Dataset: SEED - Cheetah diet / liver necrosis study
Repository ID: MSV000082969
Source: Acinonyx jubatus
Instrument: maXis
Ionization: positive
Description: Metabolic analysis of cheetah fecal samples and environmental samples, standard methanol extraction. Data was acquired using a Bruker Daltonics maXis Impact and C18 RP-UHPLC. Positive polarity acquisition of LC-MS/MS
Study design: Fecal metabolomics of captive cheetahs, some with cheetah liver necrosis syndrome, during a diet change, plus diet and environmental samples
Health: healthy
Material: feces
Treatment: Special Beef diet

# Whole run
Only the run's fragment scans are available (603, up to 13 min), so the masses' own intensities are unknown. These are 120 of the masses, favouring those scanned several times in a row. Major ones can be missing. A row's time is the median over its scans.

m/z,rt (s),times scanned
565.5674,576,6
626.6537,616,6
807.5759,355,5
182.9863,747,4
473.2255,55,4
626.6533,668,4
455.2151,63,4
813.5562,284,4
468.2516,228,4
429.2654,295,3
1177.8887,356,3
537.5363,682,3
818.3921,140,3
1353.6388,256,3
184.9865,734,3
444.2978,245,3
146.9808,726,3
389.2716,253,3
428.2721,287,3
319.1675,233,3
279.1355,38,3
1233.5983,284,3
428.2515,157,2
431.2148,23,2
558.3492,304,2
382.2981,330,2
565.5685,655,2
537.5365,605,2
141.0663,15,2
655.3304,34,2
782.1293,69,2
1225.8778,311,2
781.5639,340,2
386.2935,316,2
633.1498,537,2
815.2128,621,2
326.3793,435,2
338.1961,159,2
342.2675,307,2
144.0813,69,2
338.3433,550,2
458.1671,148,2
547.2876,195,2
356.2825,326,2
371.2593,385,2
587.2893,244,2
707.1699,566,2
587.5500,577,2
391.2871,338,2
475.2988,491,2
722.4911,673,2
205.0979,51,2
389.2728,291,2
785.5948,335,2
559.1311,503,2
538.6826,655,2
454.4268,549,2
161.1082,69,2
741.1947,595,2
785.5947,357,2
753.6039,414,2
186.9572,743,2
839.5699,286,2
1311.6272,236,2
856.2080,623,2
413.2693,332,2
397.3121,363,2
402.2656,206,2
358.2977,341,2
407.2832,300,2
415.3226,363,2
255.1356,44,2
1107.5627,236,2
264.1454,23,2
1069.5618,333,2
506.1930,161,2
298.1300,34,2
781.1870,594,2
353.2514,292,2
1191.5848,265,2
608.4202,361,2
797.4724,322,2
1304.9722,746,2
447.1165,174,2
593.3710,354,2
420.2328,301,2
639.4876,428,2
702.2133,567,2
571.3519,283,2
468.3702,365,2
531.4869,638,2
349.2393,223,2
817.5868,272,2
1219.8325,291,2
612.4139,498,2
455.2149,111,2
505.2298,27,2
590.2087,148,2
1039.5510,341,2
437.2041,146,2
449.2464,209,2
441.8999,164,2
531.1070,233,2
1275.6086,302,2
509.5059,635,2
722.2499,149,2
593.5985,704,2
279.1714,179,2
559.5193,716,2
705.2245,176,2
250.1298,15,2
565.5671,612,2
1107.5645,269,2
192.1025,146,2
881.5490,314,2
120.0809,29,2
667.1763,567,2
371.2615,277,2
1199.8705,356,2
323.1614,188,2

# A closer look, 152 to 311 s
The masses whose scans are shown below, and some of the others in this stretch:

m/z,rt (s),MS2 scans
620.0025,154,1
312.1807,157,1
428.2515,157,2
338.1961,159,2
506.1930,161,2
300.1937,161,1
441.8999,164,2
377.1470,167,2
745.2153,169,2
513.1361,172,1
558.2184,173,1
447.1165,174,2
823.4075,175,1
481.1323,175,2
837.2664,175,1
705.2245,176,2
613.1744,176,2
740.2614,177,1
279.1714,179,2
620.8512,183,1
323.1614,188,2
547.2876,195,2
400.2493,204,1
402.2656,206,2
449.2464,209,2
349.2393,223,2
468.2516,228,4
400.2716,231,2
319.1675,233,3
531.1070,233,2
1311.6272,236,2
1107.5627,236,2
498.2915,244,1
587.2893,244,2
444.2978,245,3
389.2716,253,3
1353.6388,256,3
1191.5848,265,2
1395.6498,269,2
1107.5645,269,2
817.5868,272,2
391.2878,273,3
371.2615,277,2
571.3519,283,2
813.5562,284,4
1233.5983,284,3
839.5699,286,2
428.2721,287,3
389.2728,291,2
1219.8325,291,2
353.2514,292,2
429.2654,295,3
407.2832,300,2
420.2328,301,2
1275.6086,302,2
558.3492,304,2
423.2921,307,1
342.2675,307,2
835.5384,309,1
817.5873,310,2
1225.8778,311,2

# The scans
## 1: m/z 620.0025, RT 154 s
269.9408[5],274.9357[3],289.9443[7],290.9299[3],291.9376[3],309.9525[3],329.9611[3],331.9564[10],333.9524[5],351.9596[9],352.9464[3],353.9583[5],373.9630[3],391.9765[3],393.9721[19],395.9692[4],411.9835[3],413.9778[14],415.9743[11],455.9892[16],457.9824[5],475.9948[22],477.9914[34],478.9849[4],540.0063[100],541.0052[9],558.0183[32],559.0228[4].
Likely inorganic or metal-containing ion. A better scan would help confirm this.

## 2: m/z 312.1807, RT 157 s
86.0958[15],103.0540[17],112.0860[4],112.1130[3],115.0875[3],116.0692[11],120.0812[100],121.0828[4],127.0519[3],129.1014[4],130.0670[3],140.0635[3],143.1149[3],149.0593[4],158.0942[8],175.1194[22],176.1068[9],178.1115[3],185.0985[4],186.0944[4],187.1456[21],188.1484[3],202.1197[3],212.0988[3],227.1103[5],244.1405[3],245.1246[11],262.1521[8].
Small ions: 120.0812 C8H10N+, 86.0958 C5H12N+. Often a marker: 120.0812 (phenylalanine immonium); isomers are possible. Formula: undetermined. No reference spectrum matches.

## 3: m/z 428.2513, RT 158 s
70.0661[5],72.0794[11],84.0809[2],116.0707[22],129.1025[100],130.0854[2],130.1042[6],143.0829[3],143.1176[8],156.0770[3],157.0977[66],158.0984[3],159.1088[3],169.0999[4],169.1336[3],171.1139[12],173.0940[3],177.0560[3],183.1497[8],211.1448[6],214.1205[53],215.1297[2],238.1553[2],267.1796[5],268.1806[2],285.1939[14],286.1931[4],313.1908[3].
[M+H]+ of C19H33N5O6; a weak lead is CC(C)C(NC(=O)CN)C(=O)NCC(=O)NC(C(=O)N1CCCC1C(=O)O)C(C)C or something close to it. Class: Polypeptides.
Peak assignments:
  70.0661 C4H8N+
  116.0707 C5H10NO2+
  129.1025 C6H13N2O+
  157.0977 C7H13N2O2+
  171.1139 C8H15N2O2+
  183.1497 C10H19N2O+
  211.1448 C11H19N2O2+
  214.1205 C9H16N3O3+
  285.1939 C13H25N4O3+ (C6H9NO3 lost)

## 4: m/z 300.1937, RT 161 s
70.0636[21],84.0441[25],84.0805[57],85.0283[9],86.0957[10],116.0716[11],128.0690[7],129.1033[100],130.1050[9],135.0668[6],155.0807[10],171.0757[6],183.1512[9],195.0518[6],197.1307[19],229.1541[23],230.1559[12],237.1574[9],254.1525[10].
Ion formula probably C14H26N3O4+. Another ion of the same compound would help confirm this.
Peak assignments:
  84.0441 C4H6NO+
  84.0805 C5H10N+
  85.0283 C4H5O2+
  86.0957 C5H12N+
  116.0716 C5H10NO2+ (C9H16N2O2 lost)
  129.1033 C6H13N2O+ (C8H13NO3 lost)
  135.0668 C5H11O4+ (C9H15N3 lost)
  183.1512 C10H19N2O+ (C4H7NO3 lost)
  197.1307 C10H17N2O2+ (C4H9NO2 lost)
  254.1525 C12H20N3O3+ (C2H6O lost)

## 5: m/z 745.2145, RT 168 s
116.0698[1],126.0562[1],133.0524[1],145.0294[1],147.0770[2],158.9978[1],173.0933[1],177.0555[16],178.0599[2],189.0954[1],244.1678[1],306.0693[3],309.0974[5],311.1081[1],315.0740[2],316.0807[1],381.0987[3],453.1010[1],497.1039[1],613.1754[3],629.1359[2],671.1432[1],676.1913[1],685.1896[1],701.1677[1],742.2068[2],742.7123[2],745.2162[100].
Neutral losses: C5H8O4 to 613.1754. Tentative formulas, best first: C31H41N2O17S+, score 0.18. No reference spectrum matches.

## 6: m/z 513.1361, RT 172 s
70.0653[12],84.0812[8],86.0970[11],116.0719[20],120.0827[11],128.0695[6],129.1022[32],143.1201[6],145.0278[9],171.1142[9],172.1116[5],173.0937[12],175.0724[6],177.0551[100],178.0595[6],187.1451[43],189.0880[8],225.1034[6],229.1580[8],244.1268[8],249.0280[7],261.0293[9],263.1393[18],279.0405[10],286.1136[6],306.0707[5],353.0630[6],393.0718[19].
Small ions: 143.1201 C7H15N2O+, 120.0827 C8H10N+, 116.0719 C5H10NO2+, 86.0970 C5H12N+, 84.0812 C5H10N+, 70.0653 C4H8N+. Tentative formulas, best first: C21H25N2O13+, score 0.15. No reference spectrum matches.

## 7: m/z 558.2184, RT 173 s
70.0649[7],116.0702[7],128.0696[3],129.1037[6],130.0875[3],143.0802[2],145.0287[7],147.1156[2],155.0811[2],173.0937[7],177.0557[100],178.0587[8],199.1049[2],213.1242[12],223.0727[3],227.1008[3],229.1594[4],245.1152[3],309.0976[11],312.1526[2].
Small ions: 116.0702 C5H10NO2+, 70.0649 C4H8N+. Formula: undetermined. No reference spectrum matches.

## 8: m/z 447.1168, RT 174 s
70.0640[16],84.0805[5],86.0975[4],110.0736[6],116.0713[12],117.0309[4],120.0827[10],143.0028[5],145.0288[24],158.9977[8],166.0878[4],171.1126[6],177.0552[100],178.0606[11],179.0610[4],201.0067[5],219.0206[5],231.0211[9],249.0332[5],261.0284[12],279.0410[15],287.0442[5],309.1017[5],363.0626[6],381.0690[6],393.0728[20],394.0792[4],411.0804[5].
Small ions: 120.0827 C8H10N+, 116.0713 C5H10NO2+. Formula: undetermined. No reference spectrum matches.

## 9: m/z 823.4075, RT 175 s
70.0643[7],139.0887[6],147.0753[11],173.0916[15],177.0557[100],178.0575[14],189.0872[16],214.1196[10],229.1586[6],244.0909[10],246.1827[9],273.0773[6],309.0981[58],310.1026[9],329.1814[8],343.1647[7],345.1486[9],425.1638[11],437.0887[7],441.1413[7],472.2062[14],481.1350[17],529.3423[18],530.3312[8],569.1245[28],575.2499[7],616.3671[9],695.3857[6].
Small ions: 139.0887 C7H11N2O+, 70.0643 C4H8N+. Formula: undetermined. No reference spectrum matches.

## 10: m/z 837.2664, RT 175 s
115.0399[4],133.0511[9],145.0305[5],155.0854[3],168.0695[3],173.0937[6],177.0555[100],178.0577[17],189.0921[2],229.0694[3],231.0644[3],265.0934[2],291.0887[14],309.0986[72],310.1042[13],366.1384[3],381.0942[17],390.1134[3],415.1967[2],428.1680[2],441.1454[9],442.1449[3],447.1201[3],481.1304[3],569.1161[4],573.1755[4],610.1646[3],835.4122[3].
Ion formula probably C35H49O23+.
Peak assignments:
  133.0511 C5H9O4+
  145.0305 C9H5O2+
  177.0555 C10H9O3+
  291.0887 C15H15O6+
  309.0986 C15H17O7+
Chance of each structure for C35H48O23 [M+H]+:
  Cc1cc(=O)oc2cc(OC3OCC(OC4OCC(OC5OCC(OC6OCC(OC7OCC(O)C(O)C7O)C(O)C6O)C(O)C5O)C(O)C4O)C(O)C3O)ccc12 21%
  none of these 79%

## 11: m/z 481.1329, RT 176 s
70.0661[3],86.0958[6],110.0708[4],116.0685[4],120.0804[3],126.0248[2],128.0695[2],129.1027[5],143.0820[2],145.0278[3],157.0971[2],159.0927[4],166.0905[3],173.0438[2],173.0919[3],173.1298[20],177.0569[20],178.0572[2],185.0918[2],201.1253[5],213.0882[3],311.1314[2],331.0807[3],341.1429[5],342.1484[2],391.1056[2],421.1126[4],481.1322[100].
Neutral losses: C2H4O2 to 421.1126. Small ions: 86.0958 C5H12N+, 70.0661 C4H8N+. Often a marker: 86.0958 (leucine or isoleucine immonium), 70.0661 (proline immonium); isomers are possible. Formula: undetermined. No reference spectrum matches.

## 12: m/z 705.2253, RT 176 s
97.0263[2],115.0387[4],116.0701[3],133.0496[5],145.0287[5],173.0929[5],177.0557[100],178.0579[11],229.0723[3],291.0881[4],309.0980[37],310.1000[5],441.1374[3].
Ion formula probably C30H41O19+.
Peak assignments:
  133.0496 C5H9O4+
  145.0287 C9H5O2+
  177.0557 C10H9O3+
  291.0881 C15H15O6+
  309.0980 C15H17O7+

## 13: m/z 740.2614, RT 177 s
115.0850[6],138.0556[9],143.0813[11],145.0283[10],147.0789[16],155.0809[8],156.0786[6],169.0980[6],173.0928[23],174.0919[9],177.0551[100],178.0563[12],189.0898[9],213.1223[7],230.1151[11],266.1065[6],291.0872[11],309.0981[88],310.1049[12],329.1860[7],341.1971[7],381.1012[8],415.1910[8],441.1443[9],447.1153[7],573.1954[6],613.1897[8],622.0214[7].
Ion formula probably C30H46NO20+.
Peak assignments:
  145.0283 C9H5O2+
  174.0919 C11H12NO+
  177.0551 C10H9O3+
  291.0872 C15H15O6+
  309.0981 C15H17O7+
  341.1971 C18H29O6+
  381.1012 C21H17O7+
  447.1153 C18H23O13+
Chance of each structure for C30H42O20 [M+NH4]+:
  COc1cc(C=CC(=O)OCC2OC(OC3C(OC4OCC(O)C(O)C4O)COC(OC(CO)C(O)C(O)C=O)C3O)C(O)C2O)ccc1O 37%
  COc1cc(C=CC(=O)OCC2OC(OC3C(O)COC(OC4COC(O)C(O)C4O)C3O)C(OC3OCC(O)C(O)C3O)C2O)ccc1O 5%
  COc1cc(C=CC(=O)OCC2OC(OC3C(OC4OCC(OC5OCC(O)C(O)C5O)C(O)C4O)COC(O)C3O)C(O)C2O)ccc1O 4%
  none of these 54%

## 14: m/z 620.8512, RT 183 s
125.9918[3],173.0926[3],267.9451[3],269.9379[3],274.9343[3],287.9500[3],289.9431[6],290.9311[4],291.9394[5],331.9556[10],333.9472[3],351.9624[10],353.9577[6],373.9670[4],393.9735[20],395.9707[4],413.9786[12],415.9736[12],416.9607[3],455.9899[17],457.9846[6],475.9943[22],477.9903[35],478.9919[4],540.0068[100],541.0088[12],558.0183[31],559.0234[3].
Likely inorganic or metal-containing ion.

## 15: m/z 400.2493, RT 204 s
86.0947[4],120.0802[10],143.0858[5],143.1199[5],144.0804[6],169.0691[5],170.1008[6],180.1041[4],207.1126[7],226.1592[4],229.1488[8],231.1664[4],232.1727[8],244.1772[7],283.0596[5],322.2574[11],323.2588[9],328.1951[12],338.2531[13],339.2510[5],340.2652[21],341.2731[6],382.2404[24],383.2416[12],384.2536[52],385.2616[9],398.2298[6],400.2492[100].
Neutral losses: H2O to 382.2404. Small ions: 143.1199 C7H15N2O+. Formula: undetermined. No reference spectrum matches.

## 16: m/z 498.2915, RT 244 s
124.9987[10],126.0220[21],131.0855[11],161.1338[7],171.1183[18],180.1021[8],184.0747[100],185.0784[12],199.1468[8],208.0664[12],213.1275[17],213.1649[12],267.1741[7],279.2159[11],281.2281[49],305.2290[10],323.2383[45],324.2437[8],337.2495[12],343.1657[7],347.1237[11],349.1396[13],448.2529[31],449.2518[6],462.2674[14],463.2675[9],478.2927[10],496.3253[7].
Small ions: 171.1183 C13H15+, 161.1338 C12H17+. Formula: undetermined. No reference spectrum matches. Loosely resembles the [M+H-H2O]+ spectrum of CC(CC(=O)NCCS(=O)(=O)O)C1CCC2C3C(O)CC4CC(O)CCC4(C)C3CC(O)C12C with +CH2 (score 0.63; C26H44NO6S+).

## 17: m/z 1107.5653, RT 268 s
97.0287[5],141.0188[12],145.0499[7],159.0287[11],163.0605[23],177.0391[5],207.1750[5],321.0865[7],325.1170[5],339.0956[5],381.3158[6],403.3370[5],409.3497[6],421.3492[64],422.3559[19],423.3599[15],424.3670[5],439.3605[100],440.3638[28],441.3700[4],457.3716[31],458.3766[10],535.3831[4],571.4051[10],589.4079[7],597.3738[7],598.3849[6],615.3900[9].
C53H86O24, [M+H]+: CC1(C)CC2C3=CCC4C5(C)CCC(OC6OC(C(=O)O)C(O)C(O)C6OC6OC(CO)C(O)C(O)C6O)C(C)(CO)C5CCC4(C)C3(C)CCC2(C)C(OC2OCC(O)C(OC3OC(CO)C(O)C(O)C3O)C2O)C1O or an isomer (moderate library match). Compound class: Prenol lipids.
Peak assignments:
  141.0188 C6H5O4+
  145.0499 C6H9O4+
  159.0287 C6H7O5+
  163.0605 C6H11O5+
  325.1170 C12H21O10+
  339.0956 C12H19O11+
  403.3370 C30H43+
  421.3492 C30H45O+
  439.3605 C30H47O2+
  457.3716 C30H49O3+
  615.3900 C36H55O8+

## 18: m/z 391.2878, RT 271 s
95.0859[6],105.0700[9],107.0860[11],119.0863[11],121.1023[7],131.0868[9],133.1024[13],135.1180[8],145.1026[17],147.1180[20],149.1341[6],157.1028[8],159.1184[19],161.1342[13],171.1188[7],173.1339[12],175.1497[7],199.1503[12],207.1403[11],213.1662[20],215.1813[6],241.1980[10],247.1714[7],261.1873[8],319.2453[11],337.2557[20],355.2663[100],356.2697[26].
C24H40O5, seen as [M+H-H2O]+. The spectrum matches cholic acid, CC(CCC(=O)O)C1CCC2C3C(O)CC4CC(O)CCC4(C)C3CC(O)C12C (MSI level 2). The spectrum does not separate it from 3a,4b,7a-trihydroxy-5b-cholanoic acid (CC(CCC(=O)O)C1CCC2C3C(O)CC4C(O)C(O)CCC4(C)C3CCC12C). Class: Lipids and lipid-like molecules > Steroids and steroid derivatives.
Peak assignments:
  105.0700 C8H9+
  107.0860 C8H11+
  119.0863 C9H11+
  121.1023 C9H13+
  131.0868 C10H11+
  133.1024 C10H13+
  135.1180 C10H15+
  145.1026 C11H13+
  147.1180 C11H15+
  149.1341 C11H17+
  157.1028 C12H13+
  159.1184 C12H15+
  161.1342 C12H17+
  171.1188 C13H15+
  173.1339 C13H17+
  175.1497 C13H19+
  199.1503 C15H19+ (C9H20O4 lost)
  207.1403 C13H19O2+ (C11H20O2 lost)
  213.1662 C16H21+ (C8H18O4 lost)
  215.1813 C16H23+ (C8H16O4 lost)
  241.1980 C18H25+ (C6H14O4 lost)
  247.1714 C16H23O2+ (C8H16O2 lost)
  261.1873 C17H25O2+ (C7H14O2 lost)
  319.2453 C24H31+
  337.2557 C24H33O+ (3 H2O lost)
  355.2663 C24H35O2+ (2 H2O lost)

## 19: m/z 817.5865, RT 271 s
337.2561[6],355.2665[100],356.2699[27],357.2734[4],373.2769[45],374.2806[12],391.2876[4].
Elutes with scan 18, and the two masses fit one molecule, C24H40O5, as [M+H-H2O]+ there and [2M+H]+ here. So this ion is probably C48H81O10+.
Peak assignments:
  337.2561 C24H33O+
  355.2665 C24H35O2+
  373.2769 C24H37O3+
  391.2876 C24H39O4+

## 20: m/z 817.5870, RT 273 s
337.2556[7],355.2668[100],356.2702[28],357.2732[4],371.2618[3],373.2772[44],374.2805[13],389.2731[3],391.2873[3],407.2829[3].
Comes out with scan 18, and together they fit one molecule, C24H40O5, as [M+H-H2O]+ there and [2M+H]+ here. The ion is then C48H81O10+.
Peak assignments:
  337.2556 C24H33O+
  355.2668 C24H35O2+
  373.2772 C24H37O3+

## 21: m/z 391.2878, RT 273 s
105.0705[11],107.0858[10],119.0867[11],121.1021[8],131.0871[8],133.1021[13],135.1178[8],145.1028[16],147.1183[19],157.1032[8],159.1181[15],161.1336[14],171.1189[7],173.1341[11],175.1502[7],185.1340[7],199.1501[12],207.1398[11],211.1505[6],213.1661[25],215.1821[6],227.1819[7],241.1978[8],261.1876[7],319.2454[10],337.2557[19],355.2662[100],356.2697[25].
cholic acid, C24H40O5, [M+H-H2O]+, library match (level 2). SMILES C(C)(CCC(=O)O)C1CCC2C3C(O)CC4CC(O)CCC4(C)C3CC(O)C12C.
Peak assignments:
  105.0705 C8H9+
  107.0858 C8H11+
  119.0867 C9H11+
  121.1021 C9H13+
  131.0871 C10H11+
  133.1021 C10H13+
  135.1178 C10H15+
  145.1028 C11H13+
  147.1183 C11H15+
  157.1032 C12H13+
  159.1181 C12H15+
  161.1336 C12H17+
  171.1189 C13H15+
  173.1341 C13H17+
  175.1502 C13H19+
  185.1340 C14H17+
  199.1501 C15H19+ (C9H20O4 lost)
  207.1398 C13H19O2+ (C11H20O2 lost)
  211.1505 C16H19+
  213.1661 C16H21+ (C8H18O4 lost)
  215.1821 C16H23+ (C8H16O4 lost)
  227.1819 C17H23+ (C7H16O4 lost)
  241.1978 C18H25+ (C6H14O4 lost)
  261.1876 C17H25O2+ (C7H14O2 lost)
  319.2454 C24H31+
  337.2557 C24H33O+ (3 H2O lost)
  355.2662 C24H35O2+ (2 H2O lost)

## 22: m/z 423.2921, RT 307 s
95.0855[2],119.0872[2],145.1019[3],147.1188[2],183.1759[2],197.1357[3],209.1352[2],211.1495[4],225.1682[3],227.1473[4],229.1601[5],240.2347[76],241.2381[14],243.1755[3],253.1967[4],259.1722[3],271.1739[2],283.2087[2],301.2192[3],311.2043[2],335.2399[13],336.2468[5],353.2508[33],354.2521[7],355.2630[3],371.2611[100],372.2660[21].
Ion formula probably C20H43N2O5S+.

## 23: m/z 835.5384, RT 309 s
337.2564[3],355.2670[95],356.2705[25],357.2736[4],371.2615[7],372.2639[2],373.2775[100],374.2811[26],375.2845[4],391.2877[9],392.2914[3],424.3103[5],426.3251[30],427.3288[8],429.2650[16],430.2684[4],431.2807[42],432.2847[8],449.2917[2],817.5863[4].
Ion formula probably C48H76NaO10+. A better scan would help confirm this.
Peak assignments:
  355.2670 C24H35O2+
  371.2615 C24H35O3+
  373.2775 C24H37O3+

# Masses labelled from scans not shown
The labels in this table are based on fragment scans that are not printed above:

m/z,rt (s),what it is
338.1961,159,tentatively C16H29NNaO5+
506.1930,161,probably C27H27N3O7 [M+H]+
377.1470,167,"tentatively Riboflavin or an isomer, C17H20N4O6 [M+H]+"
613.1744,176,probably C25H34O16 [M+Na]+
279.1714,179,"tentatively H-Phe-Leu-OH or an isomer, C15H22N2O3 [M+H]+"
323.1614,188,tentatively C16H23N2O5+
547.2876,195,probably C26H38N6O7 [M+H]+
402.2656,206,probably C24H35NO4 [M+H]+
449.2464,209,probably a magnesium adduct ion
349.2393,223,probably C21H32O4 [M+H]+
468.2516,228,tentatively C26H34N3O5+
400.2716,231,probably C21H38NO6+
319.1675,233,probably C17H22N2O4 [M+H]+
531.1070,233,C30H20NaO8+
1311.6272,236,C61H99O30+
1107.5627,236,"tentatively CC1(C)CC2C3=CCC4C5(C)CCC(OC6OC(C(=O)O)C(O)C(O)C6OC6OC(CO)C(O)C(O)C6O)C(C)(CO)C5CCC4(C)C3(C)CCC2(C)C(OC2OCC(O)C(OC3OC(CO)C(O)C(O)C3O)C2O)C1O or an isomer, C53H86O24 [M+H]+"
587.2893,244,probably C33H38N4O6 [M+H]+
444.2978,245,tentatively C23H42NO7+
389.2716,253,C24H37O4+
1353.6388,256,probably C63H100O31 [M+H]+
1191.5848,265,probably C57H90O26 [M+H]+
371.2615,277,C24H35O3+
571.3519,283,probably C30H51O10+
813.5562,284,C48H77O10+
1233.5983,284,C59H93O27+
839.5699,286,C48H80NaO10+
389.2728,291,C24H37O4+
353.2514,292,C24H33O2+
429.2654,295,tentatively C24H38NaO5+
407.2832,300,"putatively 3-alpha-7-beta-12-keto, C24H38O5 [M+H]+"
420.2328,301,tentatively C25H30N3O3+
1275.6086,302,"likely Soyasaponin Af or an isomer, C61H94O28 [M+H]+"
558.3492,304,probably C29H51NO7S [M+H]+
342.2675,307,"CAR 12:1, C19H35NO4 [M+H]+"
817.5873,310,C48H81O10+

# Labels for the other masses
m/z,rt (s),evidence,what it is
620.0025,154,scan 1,probably an inorganic or metal-containing ion
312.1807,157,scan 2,unknown
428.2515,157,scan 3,"tentatively CC(C)C(NC(=O)CN)C(=O)NCC(=O)NC(C(=O)N1CCCC1C(=O)O)C(C)C or an isomer, C19H33N5O6 [M+H]+"
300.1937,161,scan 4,tentatively C14H26N3O4+
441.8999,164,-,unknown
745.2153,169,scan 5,unknown
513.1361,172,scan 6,unknown
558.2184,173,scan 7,unknown
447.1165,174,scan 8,unknown
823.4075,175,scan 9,unknown
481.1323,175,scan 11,unknown
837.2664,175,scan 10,tentatively C35H49O23+
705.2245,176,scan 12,tentatively C30H41O19+
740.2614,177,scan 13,tentatively C30H46NO20+
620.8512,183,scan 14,probably an inorganic or metal-containing ion
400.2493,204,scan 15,unknown
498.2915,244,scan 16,unknown
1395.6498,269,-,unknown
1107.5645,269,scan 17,"tentatively CC1(C)CC2C3=CCC4C5(C)CCC(OC6OC(C(=O)O)C(O)C(O)C6OC6OC(CO)C(O)C(O)C6O)C(C)(CO)C5CCC4(C)C3(C)CCC2(C)C(OC2OCC(O)C(OC3OC(CO)C(O)C(O)C3O)C2O)C1O or an isomer, C53H86O24 [M+H]+"
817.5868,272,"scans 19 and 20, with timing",probably [2M+H]+ of the molecule that gives 391.2878 (putatively cholic acid or an isomer)
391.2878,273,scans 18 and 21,"putatively cholic acid or an isomer, C24H40O5 [M+H-H2O]+"
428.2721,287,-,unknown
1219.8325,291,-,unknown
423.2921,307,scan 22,tentatively C20H43N2O5S+
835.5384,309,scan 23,tentatively C48H76NaO10+
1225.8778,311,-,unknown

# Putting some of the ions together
- At 273 s, 2 masses probably come from one molecule, putatively cholic acid or an isomer (C24H40O5): 391.2878 [M+H-H2O]+ and 817.5868 [2M+H]+.